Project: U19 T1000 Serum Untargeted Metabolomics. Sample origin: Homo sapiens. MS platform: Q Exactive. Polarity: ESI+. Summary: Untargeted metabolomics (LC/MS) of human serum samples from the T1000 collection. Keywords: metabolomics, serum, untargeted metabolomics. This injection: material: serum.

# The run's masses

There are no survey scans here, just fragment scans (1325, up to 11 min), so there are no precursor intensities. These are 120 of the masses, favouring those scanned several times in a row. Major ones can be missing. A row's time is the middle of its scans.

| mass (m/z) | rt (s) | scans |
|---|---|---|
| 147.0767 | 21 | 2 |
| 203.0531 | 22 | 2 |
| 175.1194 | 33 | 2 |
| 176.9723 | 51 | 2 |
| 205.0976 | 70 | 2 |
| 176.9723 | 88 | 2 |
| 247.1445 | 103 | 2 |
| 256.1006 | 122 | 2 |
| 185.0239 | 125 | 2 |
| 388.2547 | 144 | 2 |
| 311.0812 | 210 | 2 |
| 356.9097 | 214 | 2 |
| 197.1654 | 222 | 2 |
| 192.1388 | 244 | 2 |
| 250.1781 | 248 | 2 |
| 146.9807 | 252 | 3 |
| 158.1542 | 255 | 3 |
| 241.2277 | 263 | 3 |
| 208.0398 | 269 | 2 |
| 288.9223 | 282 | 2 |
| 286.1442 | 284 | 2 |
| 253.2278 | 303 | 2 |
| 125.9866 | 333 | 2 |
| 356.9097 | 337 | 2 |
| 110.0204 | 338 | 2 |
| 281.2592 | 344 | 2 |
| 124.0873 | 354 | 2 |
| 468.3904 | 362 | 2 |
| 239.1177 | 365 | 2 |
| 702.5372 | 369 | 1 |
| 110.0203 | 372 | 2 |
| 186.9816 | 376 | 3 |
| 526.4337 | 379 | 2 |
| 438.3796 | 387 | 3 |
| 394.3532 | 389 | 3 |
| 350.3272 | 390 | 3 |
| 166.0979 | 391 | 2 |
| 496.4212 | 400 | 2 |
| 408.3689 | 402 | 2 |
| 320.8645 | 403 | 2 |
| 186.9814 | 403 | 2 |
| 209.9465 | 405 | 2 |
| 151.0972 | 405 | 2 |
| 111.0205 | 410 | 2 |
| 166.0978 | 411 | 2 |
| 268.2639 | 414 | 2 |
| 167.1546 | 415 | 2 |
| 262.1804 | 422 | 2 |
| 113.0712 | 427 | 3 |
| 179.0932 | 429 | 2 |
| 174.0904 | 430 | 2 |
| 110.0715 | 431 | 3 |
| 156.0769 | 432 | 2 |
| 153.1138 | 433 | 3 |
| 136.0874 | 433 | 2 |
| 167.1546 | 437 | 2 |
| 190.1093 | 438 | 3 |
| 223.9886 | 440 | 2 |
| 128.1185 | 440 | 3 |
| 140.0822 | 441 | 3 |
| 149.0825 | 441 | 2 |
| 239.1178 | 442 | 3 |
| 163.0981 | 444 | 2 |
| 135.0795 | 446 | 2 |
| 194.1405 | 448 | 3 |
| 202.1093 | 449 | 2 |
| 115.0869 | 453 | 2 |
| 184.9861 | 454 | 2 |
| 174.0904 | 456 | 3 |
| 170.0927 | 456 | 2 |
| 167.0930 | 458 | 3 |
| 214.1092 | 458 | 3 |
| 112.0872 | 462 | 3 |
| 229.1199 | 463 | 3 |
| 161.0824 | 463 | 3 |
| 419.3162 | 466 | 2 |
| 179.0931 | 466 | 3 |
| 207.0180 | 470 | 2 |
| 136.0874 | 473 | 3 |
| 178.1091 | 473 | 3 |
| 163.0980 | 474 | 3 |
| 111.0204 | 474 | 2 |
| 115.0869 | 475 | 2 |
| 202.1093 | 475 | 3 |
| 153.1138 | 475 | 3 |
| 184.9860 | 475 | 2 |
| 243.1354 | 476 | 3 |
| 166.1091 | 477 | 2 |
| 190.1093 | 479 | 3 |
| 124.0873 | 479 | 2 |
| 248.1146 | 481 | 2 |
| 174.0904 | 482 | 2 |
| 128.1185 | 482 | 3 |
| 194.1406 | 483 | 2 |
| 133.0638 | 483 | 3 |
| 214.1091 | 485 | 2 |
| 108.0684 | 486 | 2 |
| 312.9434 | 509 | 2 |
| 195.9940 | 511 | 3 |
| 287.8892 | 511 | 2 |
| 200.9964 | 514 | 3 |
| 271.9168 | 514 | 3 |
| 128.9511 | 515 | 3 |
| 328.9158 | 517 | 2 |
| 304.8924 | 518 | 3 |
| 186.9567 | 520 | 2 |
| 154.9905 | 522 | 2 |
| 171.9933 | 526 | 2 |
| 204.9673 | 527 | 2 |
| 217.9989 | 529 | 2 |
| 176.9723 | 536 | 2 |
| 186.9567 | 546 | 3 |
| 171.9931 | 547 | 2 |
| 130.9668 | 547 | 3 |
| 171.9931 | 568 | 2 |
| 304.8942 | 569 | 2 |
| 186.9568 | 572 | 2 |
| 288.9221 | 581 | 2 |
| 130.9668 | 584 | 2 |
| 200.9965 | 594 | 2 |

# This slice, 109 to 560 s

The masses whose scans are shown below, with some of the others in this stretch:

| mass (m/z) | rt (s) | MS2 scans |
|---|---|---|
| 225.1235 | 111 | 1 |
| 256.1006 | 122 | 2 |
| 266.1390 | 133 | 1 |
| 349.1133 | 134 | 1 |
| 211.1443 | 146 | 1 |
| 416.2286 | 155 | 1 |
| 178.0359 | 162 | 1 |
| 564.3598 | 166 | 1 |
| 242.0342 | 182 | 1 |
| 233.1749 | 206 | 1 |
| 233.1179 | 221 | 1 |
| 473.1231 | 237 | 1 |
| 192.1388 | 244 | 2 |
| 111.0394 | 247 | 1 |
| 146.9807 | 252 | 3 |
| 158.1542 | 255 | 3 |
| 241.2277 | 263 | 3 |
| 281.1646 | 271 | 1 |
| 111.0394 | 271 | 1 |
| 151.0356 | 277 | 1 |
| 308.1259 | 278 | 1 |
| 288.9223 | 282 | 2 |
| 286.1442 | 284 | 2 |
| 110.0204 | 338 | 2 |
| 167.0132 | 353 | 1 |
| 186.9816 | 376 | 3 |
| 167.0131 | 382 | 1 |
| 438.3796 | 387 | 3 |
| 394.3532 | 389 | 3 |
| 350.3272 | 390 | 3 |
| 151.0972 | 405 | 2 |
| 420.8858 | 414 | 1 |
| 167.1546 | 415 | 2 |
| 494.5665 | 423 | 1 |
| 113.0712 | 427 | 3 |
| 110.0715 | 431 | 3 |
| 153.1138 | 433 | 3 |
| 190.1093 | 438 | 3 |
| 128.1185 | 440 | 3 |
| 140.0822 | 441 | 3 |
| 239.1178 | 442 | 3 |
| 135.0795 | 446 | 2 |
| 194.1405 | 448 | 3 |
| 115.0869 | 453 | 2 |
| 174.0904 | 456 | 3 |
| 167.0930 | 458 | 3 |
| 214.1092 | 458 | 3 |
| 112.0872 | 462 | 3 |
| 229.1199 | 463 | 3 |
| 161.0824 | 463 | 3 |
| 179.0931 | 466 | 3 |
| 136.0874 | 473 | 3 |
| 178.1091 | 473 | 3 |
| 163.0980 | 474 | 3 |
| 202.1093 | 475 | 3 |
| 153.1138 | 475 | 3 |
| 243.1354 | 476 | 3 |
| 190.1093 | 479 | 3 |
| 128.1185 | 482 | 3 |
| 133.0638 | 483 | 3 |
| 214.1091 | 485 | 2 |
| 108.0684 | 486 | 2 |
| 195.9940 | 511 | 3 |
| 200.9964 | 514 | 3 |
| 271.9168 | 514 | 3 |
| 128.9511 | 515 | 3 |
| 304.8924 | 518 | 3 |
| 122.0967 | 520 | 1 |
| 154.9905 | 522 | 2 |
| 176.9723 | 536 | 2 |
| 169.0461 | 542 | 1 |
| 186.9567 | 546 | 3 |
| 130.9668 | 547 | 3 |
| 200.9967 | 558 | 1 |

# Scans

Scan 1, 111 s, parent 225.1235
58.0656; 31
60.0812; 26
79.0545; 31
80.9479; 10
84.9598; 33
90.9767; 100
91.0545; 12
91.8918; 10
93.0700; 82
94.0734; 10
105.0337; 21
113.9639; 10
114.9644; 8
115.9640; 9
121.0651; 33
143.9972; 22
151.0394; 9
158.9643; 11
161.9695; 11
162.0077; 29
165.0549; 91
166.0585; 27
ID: Best ion formula, uncertain: C11H17N2O3+. Another ion of the same compound would help confirm this. (p = 0.76).
Peak formulas, by exact mass:
m/z 58.0656 C3H8N+ (loss of C8H9NO3)
m/z 60.0812 C3H10N+ (loss of C8H7NO3)
m/z 79.0545 C6H7+ (loss of C5H10N2O3)
m/z 91.0545 C7H7+ (loss of C4H10N2O3)
m/z 93.0700 C7H9+ (loss of C4H8N2O3)
m/z 105.0337 C7H5O+ (loss of C4H12N2O2)
m/z 121.0651 C8H9O+ (loss of C3H8N2O2)
m/z 151.0394 C8H7O3+ (loss of C3H10N2)
m/z 165.0549 C9H9O3+ (loss of C2H8N2)

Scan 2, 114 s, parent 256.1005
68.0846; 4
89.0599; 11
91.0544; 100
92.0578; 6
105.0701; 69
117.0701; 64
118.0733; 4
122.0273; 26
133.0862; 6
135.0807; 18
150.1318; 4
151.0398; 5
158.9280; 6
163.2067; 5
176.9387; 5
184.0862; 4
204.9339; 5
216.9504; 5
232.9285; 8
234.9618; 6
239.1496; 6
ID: C12H18NO3S+; most likely C12H17NO3S as [M+H]+. No structure assigned. (p = 0.92).
Ranked candidates for C12H17NO3S [M+H]+:
0.16 NC(CSC(CCO)c1ccccc1)C(=O)O (in silico)
0.84 not listed
Peak formulas, by exact mass:
m/z 91.0544 C7H7+ (loss of C5H11NO3S)
m/z 105.0701 C8H9+ (loss of C4H9NO3S)
m/z 117.0701 C9H9+ (loss of C3H9NO3S)
m/z 122.0273 C3H8NO2S+ (loss of C9H10O)
m/z 135.0807 C9H11O+ (loss of C3H7NO2S)
m/z 151.0398 C8H7O3+ (loss of C4H11NS)

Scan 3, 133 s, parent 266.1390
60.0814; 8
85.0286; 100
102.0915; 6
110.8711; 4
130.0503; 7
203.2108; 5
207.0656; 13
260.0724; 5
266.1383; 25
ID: The ion is C14H20NO4+. (p = 1.00).
Peak formulas, by exact mass:
m/z 60.0814 C3H10N+
m/z 85.0286 C4H5O2+ (loss of C10H15NO2)
m/z 102.0915 C5H12NO+ (loss of C9H8O3)
m/z 130.0503 C5H8NO3+ (loss of C9H12O)
m/z 207.0656 C11H11O4+ (loss of C3H9N)
m/z 266.1383 precursor

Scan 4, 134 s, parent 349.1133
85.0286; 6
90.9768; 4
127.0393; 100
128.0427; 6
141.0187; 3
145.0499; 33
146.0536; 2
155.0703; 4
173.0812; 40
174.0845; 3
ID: The ion is C14H21O10+. (p = 0.99).
Peak formulas, by exact mass:
m/z 85.0286 C4H5O2+
m/z 127.0393 C6H7O3+
m/z 145.0499 C6H9O4+
m/z 173.0812 C8H13O4+ (loss of C6H8O6)

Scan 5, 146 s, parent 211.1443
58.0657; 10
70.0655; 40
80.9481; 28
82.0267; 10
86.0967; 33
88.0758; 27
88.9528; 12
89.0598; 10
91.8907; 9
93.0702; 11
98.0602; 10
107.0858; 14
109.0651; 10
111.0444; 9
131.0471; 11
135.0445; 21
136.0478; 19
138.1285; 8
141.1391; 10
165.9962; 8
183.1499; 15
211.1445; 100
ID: The ion is C11H19N2O2+. (p = 0.92). Class: Carboxylic acids and derivatives.
Peak formulas, by exact mass:
m/z 58.0657 C3H8N+ (loss of C8H11NO2)
m/z 70.0655 C4H8N+ (loss of C7H11NO2)
m/z 86.0967 C5H12N+ (loss of C6H7NO2)
m/z 88.0758 C4H10NO+ (loss of C7H9NO)
m/z 93.0702 C7H9+ (loss of C4H10N2O2)
m/z 98.0602 C5H8NO+ (loss of C6H11NO)
m/z 107.0858 C8H11+ (loss of C3H8N2O2)
m/z 109.0651 C7H9O+ (loss of C4H10N2O)
m/z 111.0444 C6H7O2+ (loss of C5H12N2)
m/z 138.1285 C9H16N+ (loss of C2H3NO2)
m/z 141.1391 C8H17N2+ (loss of C3H2O2)
m/z 183.1499 C10H19N2O+ (loss of CO)
m/z 211.1445 precursor

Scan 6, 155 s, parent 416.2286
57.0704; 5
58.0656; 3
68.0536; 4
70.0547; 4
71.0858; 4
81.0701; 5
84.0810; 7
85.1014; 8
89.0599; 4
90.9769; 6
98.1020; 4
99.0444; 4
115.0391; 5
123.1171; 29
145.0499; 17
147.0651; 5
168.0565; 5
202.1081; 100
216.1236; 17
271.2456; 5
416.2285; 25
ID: C20H34NO8+; most likely C20H33NO8 as [M+H]+. No structure assigned. (p = 0.91).
Ranked candidates for C20H33NO8 [M+H]+:
0.21 COC(=O)CCC(=O)OC1CC(C)(C)N(CCOC(=O)CCC(=O)O)C(C)(C)C1 (in silico)
0.79 not listed
Peak formulas, by exact mass:
m/z 57.0704 C4H9+
m/z 81.0701 C6H9+
m/z 84.0810 C5H10N+
m/z 85.1014 C6H13+
m/z 89.0599 C4H9O2+
m/z 99.0444 C5H7O2+
m/z 115.0391 C5H7O3+
m/z 123.1171 C9H15+
m/z 145.0499 C6H9O4+
m/z 147.0651 C6H11O4+
m/z 202.1081 C9H16NO4+
m/z 216.1236 C10H18NO4+
m/z 416.2285 precursor

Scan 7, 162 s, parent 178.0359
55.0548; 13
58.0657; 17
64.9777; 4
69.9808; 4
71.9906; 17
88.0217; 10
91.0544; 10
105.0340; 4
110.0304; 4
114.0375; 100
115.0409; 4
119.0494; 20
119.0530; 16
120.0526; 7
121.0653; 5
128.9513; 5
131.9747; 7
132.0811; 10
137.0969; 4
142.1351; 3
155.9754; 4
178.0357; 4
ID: [M+H]+ of C6H11NOS2, probably sulforaphane, C[S+]([O-])CCCCN=C=S. (p = 0.85). Class: Sulfoxides. A better scan would help confirm this.
Ranked candidates for C6H11NOS2 [M+H]+:
0.85 sulforaphane, C[S+]([O-])CCCCN=C=S
0.15 not listed
Peak formulas, by exact mass:
m/z 55.0548 C4H7+ (loss of C2H5NOS2)
m/z 58.0657 C3H8N+ (loss of C3H4OS2)
m/z 71.9906 C2H2NS+ (loss of C4H10OS)
m/z 88.0217 C3H6NS+ (loss of C3H6OS)
m/z 114.0375 C5H8NS+ (piece *CCCCN=C=S)
m/z 119.0530 C5H11OS+ (piece *CCCC[S+](C)[O-])
m/z 178.0357 precursor

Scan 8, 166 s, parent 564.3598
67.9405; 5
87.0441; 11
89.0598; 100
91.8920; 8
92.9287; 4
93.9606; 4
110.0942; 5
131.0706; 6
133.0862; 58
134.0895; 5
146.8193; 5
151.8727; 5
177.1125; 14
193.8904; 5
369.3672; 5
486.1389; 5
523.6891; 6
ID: [M+NH4]+ of C24H50O13: dodecaethylene glycol, OCCOCCOCCOCCOCCOCCOCCOCCOCCOCCOCCOCCO. (p = 0.94). Class: Organooxygen compounds.
Ranked candidates for C24H50O13 [M+NH4]+:
0.94 dodecaethylene glycol, OCCOCCOCCOCCOCCOCCOCCOCCOCCOCCOCCOCCO
0.06 not listed
Peak formulas, by exact mass:
m/z 87.0441 C4H7O2+
m/z 89.0598 C4H9O2+ (piece *CCOCCO)
m/z 131.0706 C6H11O3+
m/z 133.0862 C6H13O3+ (piece *CCOCCOCCO)
m/z 177.1125 C8H17O4+ (piece *CCOCCOCCOCCO)

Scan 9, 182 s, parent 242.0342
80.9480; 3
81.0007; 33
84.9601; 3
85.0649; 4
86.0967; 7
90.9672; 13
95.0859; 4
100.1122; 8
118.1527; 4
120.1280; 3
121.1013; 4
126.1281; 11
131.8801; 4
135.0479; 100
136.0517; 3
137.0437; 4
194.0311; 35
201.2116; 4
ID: [M+H]+ of C7H15NO2S3; best candidate, uncertain: methyl N-(4-methylsulfonylbutyl)carbamodithioate, CSC(=S)NCCCCS(C)(=O)=O. (p = 0.70). Class: Sulfonyls.
Ranked candidates for C7H15NO2S3 [M+H]+:
0.70 methyl N-(4-methylsulfonylbutyl)carbamodithioate, CSC(=S)NCCCCS(C)(=O)=O
0.30 not listed
Peak formulas, by exact mass:
m/z 81.0007 CH5O2S+ (loss of C6H11NS2)
m/z 86.0967 C5H12N+ (loss of C2H4O2S3)
m/z 90.9672 C2H3S2+ (loss of C5H13NO2S)
m/z 95.0859 C7H11+
m/z 100.1122 C6H14N+ (loss of CH2O2S3)
m/z 135.0479 C5H11O2S+ (loss of C2H5NS2)
m/z 194.0311 C6H12NO2S2+ (loss of CH4S)

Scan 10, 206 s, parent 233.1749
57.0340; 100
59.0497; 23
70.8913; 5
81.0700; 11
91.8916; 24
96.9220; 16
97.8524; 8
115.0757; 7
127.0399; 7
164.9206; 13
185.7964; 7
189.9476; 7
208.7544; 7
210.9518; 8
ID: The ion is C12H25O4+. A better scan would help confirm this. (p = 0.97).
Peak formulas, by exact mass:
m/z 57.0340 C3H5O+ (loss of C9H20O3)
m/z 59.0497 C3H7O+ (loss of C9H18O3)
m/z 81.0700 C6H9+
m/z 115.0757 C6H11O2+ (loss of C6H14O2)

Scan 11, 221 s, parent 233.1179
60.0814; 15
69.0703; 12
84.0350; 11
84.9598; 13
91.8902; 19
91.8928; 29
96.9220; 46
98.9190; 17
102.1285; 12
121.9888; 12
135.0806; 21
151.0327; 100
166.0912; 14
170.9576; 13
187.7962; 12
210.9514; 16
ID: Small ions: 135.0806 C9H11O+, 102.1285 C6H16N+, 69.0703 C5H9+, 60.0814 C3H10N+.

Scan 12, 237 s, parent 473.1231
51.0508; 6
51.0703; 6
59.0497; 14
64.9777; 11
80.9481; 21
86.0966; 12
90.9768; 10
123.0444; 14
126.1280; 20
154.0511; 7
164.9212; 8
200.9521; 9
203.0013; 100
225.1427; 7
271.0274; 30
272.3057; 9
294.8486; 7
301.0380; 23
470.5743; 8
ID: Candidate ion formulas, none certain: C19H25N2O10S+ 0.33. Small ions: 126.1280 C8H16N+, 123.0444 C7H7O2+, 86.0966 C5H12N+, 59.0497 C3H7O+.

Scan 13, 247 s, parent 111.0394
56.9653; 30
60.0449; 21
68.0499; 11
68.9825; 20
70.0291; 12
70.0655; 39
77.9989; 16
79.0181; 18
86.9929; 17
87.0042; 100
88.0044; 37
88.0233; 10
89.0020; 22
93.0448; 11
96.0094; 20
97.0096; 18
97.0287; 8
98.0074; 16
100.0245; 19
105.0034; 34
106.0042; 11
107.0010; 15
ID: Small ions: 60.0449 C2H6NO+.

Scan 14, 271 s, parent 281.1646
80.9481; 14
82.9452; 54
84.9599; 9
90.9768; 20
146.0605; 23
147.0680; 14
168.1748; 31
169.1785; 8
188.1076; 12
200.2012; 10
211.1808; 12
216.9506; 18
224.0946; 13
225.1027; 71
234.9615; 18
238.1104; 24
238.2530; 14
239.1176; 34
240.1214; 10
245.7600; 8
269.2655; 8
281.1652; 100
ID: Losses from the precursor: C3H6 to 239.1176, C4H8 to 225.1027. Small ions: 168.1748 C11H22N+.

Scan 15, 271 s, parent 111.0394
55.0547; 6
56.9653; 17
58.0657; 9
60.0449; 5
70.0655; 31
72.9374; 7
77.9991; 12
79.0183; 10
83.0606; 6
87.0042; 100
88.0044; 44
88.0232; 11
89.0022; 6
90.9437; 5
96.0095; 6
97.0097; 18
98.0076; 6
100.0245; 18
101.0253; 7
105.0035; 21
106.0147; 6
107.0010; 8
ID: Unknown.

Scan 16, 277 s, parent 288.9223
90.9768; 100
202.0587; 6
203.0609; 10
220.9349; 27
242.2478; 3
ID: Likely inorganic or metal-containing ion. A better scan would help confirm this. (p = 0.78)

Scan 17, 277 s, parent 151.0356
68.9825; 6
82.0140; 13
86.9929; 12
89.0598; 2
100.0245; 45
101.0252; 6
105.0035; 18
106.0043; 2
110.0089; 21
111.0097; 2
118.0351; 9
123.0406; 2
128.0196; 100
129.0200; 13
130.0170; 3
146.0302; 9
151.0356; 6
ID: Probably not a sample metabolite as such: magnesium adduct ion, MgC5H7N2O2+. (p = 0.79)

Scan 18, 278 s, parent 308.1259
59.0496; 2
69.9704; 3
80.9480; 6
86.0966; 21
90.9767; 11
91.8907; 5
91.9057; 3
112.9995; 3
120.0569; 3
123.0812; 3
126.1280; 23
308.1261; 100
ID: The ion is C17H19NNaO3+. Another ion of the same compound would help confirm this.

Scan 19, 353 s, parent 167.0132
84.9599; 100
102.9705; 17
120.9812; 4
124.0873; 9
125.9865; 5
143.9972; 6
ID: Likely inorganic or metal-containing ion. (p = 0.80)

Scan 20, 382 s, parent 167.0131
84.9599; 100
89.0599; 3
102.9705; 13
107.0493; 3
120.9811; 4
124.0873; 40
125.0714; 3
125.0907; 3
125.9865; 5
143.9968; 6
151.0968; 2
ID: Probably not a sample metabolite as such: calcium adduct ion, CaC5H7N2O2+. (p = 0.89)

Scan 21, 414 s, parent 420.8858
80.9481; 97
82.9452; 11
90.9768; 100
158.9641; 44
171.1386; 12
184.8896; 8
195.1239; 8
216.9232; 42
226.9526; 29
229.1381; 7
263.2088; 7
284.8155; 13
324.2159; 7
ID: Likely inorganic or metal-containing ion. (p = 0.80)

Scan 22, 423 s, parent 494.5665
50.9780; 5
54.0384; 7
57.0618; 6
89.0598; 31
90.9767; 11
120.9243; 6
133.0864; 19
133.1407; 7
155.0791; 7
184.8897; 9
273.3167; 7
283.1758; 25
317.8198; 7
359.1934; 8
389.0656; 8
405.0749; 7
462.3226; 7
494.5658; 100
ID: Small ions: 133.0864 C6H13O3+, 89.0598 C4H9O2+. Possible markers: 133.0864 (polyethylene glycol unit), 89.0598 (polyethylene glycol unit).

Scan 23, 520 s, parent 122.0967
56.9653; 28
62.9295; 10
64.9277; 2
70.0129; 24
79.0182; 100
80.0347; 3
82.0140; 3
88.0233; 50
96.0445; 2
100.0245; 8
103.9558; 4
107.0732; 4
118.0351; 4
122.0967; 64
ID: Best ion formula, uncertain: C8H12N+. A better scan would help confirm this. Much of the strong signal is not assigned to this ion.

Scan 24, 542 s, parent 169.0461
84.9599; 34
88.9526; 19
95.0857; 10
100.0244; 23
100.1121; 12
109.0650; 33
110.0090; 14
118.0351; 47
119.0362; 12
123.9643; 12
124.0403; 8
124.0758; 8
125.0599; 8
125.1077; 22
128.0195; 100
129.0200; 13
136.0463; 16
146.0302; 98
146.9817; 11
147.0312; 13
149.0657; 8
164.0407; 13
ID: No confident match or formula.

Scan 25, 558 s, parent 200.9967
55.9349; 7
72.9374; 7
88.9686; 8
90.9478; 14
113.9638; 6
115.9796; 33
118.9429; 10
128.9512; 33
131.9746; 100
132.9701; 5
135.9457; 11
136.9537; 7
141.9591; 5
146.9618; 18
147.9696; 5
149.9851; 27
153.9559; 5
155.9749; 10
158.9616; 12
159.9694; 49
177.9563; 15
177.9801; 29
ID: Likely inorganic or metal-containing ion. (p = 0.80)

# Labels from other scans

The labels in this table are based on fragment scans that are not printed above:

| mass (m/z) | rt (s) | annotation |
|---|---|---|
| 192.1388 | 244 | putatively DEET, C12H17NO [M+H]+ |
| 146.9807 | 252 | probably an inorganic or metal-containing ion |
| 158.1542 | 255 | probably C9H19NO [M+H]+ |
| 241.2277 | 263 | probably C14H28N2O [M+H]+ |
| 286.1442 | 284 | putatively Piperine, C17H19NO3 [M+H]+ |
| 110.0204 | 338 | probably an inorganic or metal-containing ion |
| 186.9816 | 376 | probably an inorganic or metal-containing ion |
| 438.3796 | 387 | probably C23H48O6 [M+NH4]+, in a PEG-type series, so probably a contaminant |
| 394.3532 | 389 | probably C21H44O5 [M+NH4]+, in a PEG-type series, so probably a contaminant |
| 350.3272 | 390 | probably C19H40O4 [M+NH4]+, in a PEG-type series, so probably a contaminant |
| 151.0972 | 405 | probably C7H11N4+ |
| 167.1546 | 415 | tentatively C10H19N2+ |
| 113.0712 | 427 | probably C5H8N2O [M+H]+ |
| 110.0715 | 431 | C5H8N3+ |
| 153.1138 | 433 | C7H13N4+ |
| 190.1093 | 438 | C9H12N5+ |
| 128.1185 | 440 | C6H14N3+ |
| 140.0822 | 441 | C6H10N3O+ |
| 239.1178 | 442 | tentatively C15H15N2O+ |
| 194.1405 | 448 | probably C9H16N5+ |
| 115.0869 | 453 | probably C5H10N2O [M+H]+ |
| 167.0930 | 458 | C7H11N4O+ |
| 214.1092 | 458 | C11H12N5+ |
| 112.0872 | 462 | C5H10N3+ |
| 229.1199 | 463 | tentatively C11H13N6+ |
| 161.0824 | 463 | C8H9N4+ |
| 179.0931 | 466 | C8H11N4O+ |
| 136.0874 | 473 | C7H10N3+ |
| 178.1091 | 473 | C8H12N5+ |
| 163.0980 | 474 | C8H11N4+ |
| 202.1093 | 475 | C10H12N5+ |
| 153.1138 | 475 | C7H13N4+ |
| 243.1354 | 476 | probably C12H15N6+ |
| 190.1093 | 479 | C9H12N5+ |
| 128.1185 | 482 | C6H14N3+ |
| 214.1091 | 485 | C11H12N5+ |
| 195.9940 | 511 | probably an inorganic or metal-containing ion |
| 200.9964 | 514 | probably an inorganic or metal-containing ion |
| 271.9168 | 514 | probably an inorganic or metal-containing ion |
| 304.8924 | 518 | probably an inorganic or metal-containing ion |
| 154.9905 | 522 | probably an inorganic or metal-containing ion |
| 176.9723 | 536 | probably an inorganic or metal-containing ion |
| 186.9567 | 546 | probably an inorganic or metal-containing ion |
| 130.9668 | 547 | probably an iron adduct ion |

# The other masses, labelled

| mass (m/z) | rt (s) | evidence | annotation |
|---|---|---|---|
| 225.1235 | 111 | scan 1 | tentatively C11H17N2O3+ |
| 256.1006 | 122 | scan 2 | probably C12H17NO3S [M+H]+ |
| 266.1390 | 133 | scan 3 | C14H20NO4+ |
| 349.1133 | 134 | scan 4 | C14H21O10+ |
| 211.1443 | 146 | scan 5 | C11H19N2O2+ |
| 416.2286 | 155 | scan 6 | probably C20H33NO8 [M+H]+ |
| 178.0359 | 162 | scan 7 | likely sulforaphane, C6H11NOS2 [M+H]+ |
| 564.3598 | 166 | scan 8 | dodecaethylene glycol, C24H50O13 [M+NH4]+, usually a lab contaminant |
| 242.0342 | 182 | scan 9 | tentatively methyl N-(4-methylsulfonylbutyl)carbamodithioate, C7H15NO2S3 [M+H]+ |
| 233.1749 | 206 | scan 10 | probably C12H25O4+ |
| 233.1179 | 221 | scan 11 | unlabelled |
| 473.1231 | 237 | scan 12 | unlabelled |
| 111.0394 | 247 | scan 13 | unlabelled |
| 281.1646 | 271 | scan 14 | unlabelled |
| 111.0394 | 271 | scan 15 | unlabelled |
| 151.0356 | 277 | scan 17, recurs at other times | probably a magnesium adduct ion (perhaps background, or a peak's tail) |
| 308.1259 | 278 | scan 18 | probably C17H19NNaO3+ |
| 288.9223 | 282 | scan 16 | probably an inorganic or metal-containing ion |
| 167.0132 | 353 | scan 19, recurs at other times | probably an inorganic or metal-containing ion (perhaps background, or a peak's tail) |
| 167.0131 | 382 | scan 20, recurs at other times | probably a calcium adduct ion (perhaps background, or a peak's tail) |
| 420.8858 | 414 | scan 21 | probably an inorganic or metal-containing ion |
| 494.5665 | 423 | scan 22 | unlabelled |
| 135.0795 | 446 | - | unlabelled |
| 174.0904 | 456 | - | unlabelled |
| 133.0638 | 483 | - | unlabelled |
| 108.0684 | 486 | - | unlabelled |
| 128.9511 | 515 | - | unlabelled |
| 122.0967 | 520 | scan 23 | tentatively C8H12N+ (the spectrum may be mixed) |
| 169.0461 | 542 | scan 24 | unlabelled |
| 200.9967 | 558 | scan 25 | probably an inorganic or metal-containing ion |